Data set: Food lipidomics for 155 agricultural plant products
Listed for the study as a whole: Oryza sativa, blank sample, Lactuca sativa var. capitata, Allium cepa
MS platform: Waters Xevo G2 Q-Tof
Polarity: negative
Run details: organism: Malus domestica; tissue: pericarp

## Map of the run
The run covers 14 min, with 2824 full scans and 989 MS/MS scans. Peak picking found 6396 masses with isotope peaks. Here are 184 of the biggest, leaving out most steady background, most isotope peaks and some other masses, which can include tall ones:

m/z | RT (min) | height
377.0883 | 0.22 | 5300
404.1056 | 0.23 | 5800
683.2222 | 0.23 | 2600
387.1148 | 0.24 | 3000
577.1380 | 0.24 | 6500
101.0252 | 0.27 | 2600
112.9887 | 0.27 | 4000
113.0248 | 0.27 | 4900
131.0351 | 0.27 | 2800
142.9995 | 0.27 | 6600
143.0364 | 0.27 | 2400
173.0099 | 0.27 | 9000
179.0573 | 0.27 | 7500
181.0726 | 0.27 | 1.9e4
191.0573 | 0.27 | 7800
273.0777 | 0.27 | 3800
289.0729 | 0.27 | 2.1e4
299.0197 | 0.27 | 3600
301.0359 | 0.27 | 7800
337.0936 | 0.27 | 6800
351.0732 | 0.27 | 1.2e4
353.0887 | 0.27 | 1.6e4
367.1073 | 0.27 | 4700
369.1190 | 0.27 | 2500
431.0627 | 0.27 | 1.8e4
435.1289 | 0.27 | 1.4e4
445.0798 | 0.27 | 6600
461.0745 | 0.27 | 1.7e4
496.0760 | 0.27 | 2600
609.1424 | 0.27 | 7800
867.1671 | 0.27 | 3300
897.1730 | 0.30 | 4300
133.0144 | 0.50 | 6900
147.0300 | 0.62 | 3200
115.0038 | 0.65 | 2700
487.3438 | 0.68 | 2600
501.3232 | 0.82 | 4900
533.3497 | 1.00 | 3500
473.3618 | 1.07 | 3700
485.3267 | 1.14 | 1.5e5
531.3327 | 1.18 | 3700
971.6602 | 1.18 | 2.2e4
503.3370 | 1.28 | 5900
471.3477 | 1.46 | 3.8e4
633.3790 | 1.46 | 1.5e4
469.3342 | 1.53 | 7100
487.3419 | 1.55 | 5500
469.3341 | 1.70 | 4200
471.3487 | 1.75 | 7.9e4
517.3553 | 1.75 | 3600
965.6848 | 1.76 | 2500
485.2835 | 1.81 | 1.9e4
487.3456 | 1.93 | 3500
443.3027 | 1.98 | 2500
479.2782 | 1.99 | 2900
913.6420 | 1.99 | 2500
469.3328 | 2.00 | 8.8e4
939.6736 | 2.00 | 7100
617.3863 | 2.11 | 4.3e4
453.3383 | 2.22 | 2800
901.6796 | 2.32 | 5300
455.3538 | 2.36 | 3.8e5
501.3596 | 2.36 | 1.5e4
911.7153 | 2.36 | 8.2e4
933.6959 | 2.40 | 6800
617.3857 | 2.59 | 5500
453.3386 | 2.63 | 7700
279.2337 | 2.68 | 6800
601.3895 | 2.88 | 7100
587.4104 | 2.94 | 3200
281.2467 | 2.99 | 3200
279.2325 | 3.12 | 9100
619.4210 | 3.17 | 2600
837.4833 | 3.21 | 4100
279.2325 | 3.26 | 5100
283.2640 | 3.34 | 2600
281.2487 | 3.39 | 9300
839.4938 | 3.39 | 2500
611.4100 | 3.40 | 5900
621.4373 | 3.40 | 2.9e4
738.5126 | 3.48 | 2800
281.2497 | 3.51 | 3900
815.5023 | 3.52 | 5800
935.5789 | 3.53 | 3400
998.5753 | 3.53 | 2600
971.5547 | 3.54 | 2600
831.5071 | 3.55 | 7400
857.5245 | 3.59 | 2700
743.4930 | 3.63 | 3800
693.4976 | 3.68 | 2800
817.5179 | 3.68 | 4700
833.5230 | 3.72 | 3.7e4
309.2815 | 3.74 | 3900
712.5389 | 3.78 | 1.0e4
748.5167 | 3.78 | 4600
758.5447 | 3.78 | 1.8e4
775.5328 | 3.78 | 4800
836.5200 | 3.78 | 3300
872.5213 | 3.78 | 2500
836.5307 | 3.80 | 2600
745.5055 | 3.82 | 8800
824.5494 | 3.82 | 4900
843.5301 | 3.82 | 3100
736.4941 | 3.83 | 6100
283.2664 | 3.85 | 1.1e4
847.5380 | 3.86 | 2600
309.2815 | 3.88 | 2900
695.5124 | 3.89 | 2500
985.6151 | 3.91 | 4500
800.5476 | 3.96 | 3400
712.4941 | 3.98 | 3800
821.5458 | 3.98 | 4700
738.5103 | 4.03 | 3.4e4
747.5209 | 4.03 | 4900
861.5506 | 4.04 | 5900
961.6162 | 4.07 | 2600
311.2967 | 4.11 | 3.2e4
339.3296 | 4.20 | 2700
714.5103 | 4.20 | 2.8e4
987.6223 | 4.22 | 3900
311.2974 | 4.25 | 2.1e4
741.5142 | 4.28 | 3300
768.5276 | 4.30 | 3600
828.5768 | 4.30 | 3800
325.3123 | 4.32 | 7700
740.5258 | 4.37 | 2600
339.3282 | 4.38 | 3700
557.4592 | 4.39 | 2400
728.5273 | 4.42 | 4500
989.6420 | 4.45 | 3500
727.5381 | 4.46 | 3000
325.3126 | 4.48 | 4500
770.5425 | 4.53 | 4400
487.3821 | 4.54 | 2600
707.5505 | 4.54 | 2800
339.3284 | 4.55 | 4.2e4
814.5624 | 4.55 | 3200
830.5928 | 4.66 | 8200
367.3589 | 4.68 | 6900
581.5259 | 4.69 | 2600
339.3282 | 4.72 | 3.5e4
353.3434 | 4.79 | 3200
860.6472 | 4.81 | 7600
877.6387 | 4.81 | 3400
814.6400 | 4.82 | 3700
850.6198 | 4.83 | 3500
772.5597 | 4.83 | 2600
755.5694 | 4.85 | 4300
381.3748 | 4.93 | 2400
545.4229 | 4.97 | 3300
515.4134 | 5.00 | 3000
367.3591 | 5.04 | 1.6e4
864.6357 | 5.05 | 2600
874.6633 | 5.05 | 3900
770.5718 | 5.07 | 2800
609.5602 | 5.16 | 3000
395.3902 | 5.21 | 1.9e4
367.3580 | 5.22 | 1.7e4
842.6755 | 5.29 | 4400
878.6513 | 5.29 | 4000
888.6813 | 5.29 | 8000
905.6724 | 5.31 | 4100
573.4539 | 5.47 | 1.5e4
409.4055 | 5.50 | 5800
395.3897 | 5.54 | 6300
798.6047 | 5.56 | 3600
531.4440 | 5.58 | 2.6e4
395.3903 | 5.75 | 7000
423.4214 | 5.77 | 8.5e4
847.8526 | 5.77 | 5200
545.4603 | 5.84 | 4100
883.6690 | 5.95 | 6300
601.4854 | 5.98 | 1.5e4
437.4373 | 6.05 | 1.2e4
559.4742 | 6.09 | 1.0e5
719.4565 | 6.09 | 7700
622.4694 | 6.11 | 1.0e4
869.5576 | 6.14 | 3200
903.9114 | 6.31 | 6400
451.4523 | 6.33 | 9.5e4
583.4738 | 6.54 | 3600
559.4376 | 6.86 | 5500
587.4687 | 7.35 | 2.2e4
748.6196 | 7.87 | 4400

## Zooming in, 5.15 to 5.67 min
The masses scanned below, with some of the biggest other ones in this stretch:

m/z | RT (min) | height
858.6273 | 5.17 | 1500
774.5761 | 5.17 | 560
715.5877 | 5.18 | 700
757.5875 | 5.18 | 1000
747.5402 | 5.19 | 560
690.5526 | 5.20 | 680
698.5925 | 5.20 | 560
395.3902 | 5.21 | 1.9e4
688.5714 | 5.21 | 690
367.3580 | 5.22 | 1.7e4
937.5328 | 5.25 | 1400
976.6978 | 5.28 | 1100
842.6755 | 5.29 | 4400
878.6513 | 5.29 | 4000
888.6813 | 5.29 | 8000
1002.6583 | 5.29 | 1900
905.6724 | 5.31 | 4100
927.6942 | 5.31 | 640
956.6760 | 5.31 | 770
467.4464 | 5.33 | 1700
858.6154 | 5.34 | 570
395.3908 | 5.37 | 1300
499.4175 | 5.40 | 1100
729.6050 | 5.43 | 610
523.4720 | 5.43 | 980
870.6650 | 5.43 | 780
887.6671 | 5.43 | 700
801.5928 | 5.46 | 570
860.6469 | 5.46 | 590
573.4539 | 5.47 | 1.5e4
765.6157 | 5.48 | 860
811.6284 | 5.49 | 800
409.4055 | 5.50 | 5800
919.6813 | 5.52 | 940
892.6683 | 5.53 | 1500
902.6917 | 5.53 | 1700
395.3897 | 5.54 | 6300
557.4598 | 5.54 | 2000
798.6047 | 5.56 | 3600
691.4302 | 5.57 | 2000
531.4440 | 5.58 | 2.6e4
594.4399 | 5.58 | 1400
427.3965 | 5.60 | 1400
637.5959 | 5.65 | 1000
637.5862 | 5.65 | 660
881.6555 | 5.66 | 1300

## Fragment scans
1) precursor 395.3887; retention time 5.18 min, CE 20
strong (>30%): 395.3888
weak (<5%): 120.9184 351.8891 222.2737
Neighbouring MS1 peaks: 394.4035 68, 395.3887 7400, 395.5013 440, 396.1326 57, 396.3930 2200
Ion formula probably C26H51O2-.

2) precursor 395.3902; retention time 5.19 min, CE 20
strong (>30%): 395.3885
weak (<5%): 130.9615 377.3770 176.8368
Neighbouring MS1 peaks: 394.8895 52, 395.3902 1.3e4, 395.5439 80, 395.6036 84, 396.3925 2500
Ion formula probably C26H51O2-.

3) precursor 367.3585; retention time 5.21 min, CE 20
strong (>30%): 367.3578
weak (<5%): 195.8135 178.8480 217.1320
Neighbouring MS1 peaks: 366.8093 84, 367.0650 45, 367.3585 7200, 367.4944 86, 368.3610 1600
Ion formula probably C24H47O2-.

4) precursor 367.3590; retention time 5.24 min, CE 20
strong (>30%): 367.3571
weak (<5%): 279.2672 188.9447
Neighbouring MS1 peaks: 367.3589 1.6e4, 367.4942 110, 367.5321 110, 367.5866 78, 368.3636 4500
Ion formula probably C24H47O2-. Possibly formed in the source.
Assigned peaks:
  279.2672 = C19H35O-
  367.3571 = precursor

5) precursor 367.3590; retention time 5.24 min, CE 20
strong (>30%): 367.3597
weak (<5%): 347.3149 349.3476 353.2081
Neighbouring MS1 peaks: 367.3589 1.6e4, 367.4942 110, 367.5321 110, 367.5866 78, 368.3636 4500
Ion formula probably C24H47O2-.

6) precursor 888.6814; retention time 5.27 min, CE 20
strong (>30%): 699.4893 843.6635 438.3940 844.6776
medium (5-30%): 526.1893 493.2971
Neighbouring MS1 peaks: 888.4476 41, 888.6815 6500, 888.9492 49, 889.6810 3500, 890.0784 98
Composition C49H94NO12-; not identified further. Class: Sphingolipids. A better scan would help confirm this.
Assigned peaks:
  438.3940 = C27H52NO3-
  843.6635 = C48H91O11-

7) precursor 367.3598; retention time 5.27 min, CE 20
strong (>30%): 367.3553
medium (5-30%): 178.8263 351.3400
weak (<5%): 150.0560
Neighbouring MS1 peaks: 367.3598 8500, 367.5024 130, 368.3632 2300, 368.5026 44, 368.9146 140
Ion formula probably C24H47O2-. Possibly formed in the source.

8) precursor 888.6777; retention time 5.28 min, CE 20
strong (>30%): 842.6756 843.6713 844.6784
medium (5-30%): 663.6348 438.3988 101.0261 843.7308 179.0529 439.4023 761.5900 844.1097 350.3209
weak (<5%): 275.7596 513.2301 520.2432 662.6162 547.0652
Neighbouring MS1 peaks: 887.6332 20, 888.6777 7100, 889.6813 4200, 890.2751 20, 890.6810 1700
Composition C49H94NO12-; not identified further. Class: Sphingolipids. A better scan would help confirm this.
Assigned peaks:
  101.0261 = C4H5O3-
  438.3988 = C27H52NO3-
  662.6162 = C42H80NO4-
  663.6348 = C43H83O4-
  761.5900 = C46H81O8-
  842.6756 = C48H92NO10-

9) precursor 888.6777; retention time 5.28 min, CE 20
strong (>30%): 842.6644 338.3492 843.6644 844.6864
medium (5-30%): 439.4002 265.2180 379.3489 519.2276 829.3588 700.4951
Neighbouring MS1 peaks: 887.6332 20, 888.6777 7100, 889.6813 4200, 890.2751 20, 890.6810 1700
Composition C49H94NO12-; not identified further. A better scan would help confirm this.

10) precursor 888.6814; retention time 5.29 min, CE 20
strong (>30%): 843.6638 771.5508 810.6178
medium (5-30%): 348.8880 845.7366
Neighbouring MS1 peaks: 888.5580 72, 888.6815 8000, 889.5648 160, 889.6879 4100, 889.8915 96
Composition C49H94NO12-; not identified further. Class: Sphingolipids. A better scan would help confirm this.
Assigned peaks:
  810.6178 = C46H84NO10-
  843.6638 = C48H91O11-

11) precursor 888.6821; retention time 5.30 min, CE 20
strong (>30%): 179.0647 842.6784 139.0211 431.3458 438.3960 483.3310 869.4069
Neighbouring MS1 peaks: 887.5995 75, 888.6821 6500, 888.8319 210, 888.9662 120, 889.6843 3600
Ion formula probably C49H94NO12-.
Assigned peaks:
  438.3960 = C27H52NO3-
  842.6784 = C48H92NO10-

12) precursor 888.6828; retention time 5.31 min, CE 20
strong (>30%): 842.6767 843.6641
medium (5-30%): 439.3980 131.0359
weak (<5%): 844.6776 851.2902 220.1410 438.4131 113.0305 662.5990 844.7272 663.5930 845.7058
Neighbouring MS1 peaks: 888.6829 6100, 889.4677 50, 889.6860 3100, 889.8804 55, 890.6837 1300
Composition C49H94NO12-; not identified further. Class: Sphingolipids. A better scan would help confirm this.
Assigned peaks:
  131.0359 = C5H7O4-
  439.3980 = C31H51O-
  842.6767 = C48H92NO10-
  843.6641 = C48H91O11-

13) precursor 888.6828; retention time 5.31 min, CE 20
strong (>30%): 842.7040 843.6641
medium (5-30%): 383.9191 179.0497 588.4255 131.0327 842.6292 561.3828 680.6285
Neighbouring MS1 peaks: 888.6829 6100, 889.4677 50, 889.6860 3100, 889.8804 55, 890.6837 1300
Composition C49H94NO12-; not identified further. A better scan would help confirm this.

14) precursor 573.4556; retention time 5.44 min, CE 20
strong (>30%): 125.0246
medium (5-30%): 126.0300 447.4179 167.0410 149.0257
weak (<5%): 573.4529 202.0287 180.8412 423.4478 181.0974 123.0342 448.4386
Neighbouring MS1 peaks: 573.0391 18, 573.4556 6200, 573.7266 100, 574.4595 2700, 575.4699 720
Tentatively 2-heptacosyl-2,5,7-trihydroxy-3H-chromen-4-one, CCCCCCCCCCCCCCCCCCCCCCCCCCCC1(O)CC(=O)c2c(O)cc(O)cc2O1 or a related isomer (C36H62O5, [M-H]-).
Assigned peaks:
  125.0246 = C6H5O3-
  149.0257 = C8H5O3-
  447.4179 = C30H55O2-
  573.4529 = precursor

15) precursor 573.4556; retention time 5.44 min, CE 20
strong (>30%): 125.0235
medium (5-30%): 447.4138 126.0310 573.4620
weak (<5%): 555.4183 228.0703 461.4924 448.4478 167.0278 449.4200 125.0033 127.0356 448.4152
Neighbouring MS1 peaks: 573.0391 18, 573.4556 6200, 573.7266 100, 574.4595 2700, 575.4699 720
Tentatively 2-heptacosyl-2,5,7-trihydroxy-3H-chromen-4-one, CCCCCCCCCCCCCCCCCCCCCCCCCCCC1(O)CC(=O)c2c(O)cc(O)cc2O1 or a related isomer (C36H62O5, [M-H]-).
Assigned peaks:
  125.0235 = C6H5O3-

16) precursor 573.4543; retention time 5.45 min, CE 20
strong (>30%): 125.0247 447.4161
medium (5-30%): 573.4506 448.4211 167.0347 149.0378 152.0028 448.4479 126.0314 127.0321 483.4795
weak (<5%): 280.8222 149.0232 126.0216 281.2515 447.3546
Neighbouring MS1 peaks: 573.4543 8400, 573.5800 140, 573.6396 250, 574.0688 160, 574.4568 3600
Tentatively 2-heptacosyl-2,5,7-trihydroxy-3H-chromen-4-one, CCCCCCCCCCCCCCCCCCCCCCCCCCCC1(O)CC(=O)c2c(O)cc(O)cc2O1 or a related isomer (C36H62O5, [M-H]-). A better scan would help confirm this.
Assigned peaks:
  125.0247 = C6H5O3-
  167.0347 = C8H7O4-
  573.4506 = precursor

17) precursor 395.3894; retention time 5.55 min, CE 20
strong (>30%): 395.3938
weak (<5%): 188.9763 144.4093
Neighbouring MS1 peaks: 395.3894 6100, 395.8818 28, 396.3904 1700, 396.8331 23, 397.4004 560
Ion formula probably C26H51O2-. Possibly formed in the source.

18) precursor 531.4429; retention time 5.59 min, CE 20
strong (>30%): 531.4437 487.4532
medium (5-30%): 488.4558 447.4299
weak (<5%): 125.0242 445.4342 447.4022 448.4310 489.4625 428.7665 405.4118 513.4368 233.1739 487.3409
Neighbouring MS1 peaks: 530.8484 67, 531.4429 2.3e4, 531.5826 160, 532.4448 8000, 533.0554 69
C34H59O4-; most likely C34H60O4 as [M-H]-. No structure assigned. Class: Organooxygen compounds.
Possible structures for C34H60O4 [M-H]- (probability):
  CCCCCCCCCCCCCCCCCCCCCCCCCCCC(=O)c1c(O)cc(O)cc1O (in silico) (11%)
  something else (89%)
Assigned peaks:
  125.0242 = C6H5O3-
  447.4022 = C33H51-
  487.4532 = C33H59O2-
  531.4437 = precursor

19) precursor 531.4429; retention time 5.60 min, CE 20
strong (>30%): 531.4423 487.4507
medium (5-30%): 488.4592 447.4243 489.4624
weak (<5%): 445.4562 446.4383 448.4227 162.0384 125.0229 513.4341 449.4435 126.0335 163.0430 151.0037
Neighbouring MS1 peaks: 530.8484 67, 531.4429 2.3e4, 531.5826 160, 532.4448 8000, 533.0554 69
C34H59O4-; most likely C34H60O4 as [M-H]-. No structure assigned. Class: Organooxygen compounds.
Possible structures for C34H60O4 [M-H]- (probability):
  CCCCCCCCCCCCCCCCCCCCCCCCCCCC(=O)c1c(O)cc(O)cc1O (in silico) (11%)
  something else (89%)
Assigned peaks:
  447.4243 = C30H55O2-
  487.4507 = C33H59O2-
  531.4423 = precursor

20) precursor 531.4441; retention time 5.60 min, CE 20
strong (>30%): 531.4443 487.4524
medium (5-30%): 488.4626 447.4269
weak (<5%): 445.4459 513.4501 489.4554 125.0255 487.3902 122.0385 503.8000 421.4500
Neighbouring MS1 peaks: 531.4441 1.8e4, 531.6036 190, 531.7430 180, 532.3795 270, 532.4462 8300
C34H59O4-; most likely C34H60O4 as [M-H]-. No structure assigned. Class: Organooxygen compounds.
Possible structures for C34H60O4 [M-H]- (probability):
  CCCCCCCCCCCCCCCCCCCCCCCCCCCC(=O)c1c(O)cc(O)cc1O (in silico) (11%)
  something else (89%)
Assigned peaks:
  125.0255 = C6H5O3-
  445.4459 = C31H57O-
  447.4269 = C30H55O2-
  487.4524 = C33H59O2-
  531.4443 = precursor

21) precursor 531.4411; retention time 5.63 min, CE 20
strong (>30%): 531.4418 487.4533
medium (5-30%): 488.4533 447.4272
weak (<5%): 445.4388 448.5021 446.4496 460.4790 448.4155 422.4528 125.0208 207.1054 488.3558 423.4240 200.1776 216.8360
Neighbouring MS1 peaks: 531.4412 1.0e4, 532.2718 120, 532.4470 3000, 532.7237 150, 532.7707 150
C34H59O4-; most likely C34H60O4 as [M-H]-. No structure assigned. Class: Organooxygen compounds.
Possible structures for C34H60O4 [M-H]- (probability):
  CCCCCCCCCCCCCCCCCCCCCCCCCCCC(=O)c1c(O)cc(O)cc1O (in silico) (11%)
  something else (89%)
Assigned peaks:
  445.4388 = C31H57O-
  447.4272 = C30H55O2-
  487.4533 = C33H59O2-
  531.4418 = precursor

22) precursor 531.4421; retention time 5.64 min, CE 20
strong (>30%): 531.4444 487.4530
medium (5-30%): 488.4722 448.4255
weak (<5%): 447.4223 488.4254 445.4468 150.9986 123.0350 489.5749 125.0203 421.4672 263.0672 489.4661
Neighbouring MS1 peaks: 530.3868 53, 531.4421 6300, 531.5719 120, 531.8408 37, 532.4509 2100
C34H59O4-; most likely C34H60O4 as [M-H]-. No structure assigned. Class: Organooxygen compounds. A better scan would help confirm this.
Assigned peaks:
  445.4468 = C31H57O-
  447.4223 = C30H55O2-
  487.4530 = C33H59O2-
  531.4444 = precursor

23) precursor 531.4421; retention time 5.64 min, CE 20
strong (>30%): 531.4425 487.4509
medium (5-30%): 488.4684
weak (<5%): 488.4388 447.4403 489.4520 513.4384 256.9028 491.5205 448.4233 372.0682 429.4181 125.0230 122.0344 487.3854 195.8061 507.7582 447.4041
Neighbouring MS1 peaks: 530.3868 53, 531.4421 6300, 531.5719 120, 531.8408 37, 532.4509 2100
Ion formula probably C34H59O4-.
Possible structures for C34H60O4 [M-H]- (probability):
  2,3-dihydroxy-4,5,6-tri(nonyl)benzoic acid, CCCCCCCCCc1c(O)c(O)c(C(=O)O)c(CCCCCCCCC)c1CCCCCCCCC (13%)
  something else (87%)
Assigned peaks:
  487.4509 = C33H59O2-
  513.4384 = C34H57O3-
  531.4425 = precursor

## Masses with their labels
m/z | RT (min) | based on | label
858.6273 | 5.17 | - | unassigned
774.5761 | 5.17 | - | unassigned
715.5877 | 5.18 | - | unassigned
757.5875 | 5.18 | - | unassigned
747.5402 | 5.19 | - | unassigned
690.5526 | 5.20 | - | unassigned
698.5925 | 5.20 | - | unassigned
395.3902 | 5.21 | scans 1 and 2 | tentatively C26H51O2-
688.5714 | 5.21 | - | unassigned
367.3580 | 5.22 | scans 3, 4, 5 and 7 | tentatively C24H47O2-
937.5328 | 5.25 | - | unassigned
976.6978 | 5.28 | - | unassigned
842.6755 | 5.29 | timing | probably [M-H]- of the molecule that gives 888.6813 (C48H93NO10)
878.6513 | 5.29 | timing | probably [M+Cl]- of the molecule that gives 888.6813 (C48H93NO10)
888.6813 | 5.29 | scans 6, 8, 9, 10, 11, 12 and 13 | probably C49H94NO12-, which with 842.6755, 878.6513, 905.6724 and 956.6760 fits [M+HCOO]- of C48H93NO10
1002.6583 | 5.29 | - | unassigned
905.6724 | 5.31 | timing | probably [M+NO3]- of the molecule that gives 888.6813 (C48H93NO10)
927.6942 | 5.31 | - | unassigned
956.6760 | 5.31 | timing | probably [M+HCOO+HCOONa]- of the molecule that gives 888.6813 (C48H93NO10)
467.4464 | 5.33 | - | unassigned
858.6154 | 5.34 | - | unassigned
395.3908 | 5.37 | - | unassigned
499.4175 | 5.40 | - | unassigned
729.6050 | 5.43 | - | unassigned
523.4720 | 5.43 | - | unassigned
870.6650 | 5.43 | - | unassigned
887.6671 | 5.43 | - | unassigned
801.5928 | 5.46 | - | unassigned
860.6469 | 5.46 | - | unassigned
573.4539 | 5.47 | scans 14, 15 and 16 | tentatively 2-heptacosyl-2,5,7-trihydroxy-3H-chromen-4-one or an isomer, C36H62O5 [M-H]-
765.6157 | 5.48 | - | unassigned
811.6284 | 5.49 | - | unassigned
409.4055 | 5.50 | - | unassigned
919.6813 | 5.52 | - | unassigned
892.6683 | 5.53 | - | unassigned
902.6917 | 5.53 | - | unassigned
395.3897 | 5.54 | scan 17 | tentatively C26H51O2-
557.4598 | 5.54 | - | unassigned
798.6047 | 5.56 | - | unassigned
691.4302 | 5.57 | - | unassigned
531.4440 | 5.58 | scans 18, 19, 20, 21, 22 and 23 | probably C34H60O4 [M-H]-
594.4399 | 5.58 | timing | probably [M+NO3]- of the molecule that gives 531.4440 (C34H60O4)
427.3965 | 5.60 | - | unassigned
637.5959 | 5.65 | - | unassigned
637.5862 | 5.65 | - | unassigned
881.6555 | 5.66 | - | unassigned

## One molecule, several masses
- At 5.29 min, 5 masses probably come from one molecule, C48H93NO10: 888.6813 [M+HCOO]-, 842.6755 [M-H]-, 878.6513 [M+Cl]-, 905.6724 [M+NO3]- and 956.6760 [M+HCOO+HCOONa]-.
- At 5.58 min, 2 masses probably come from one molecule, C34H60O4: 531.4440 [M-H]- and 594.4399 [M+NO3]-.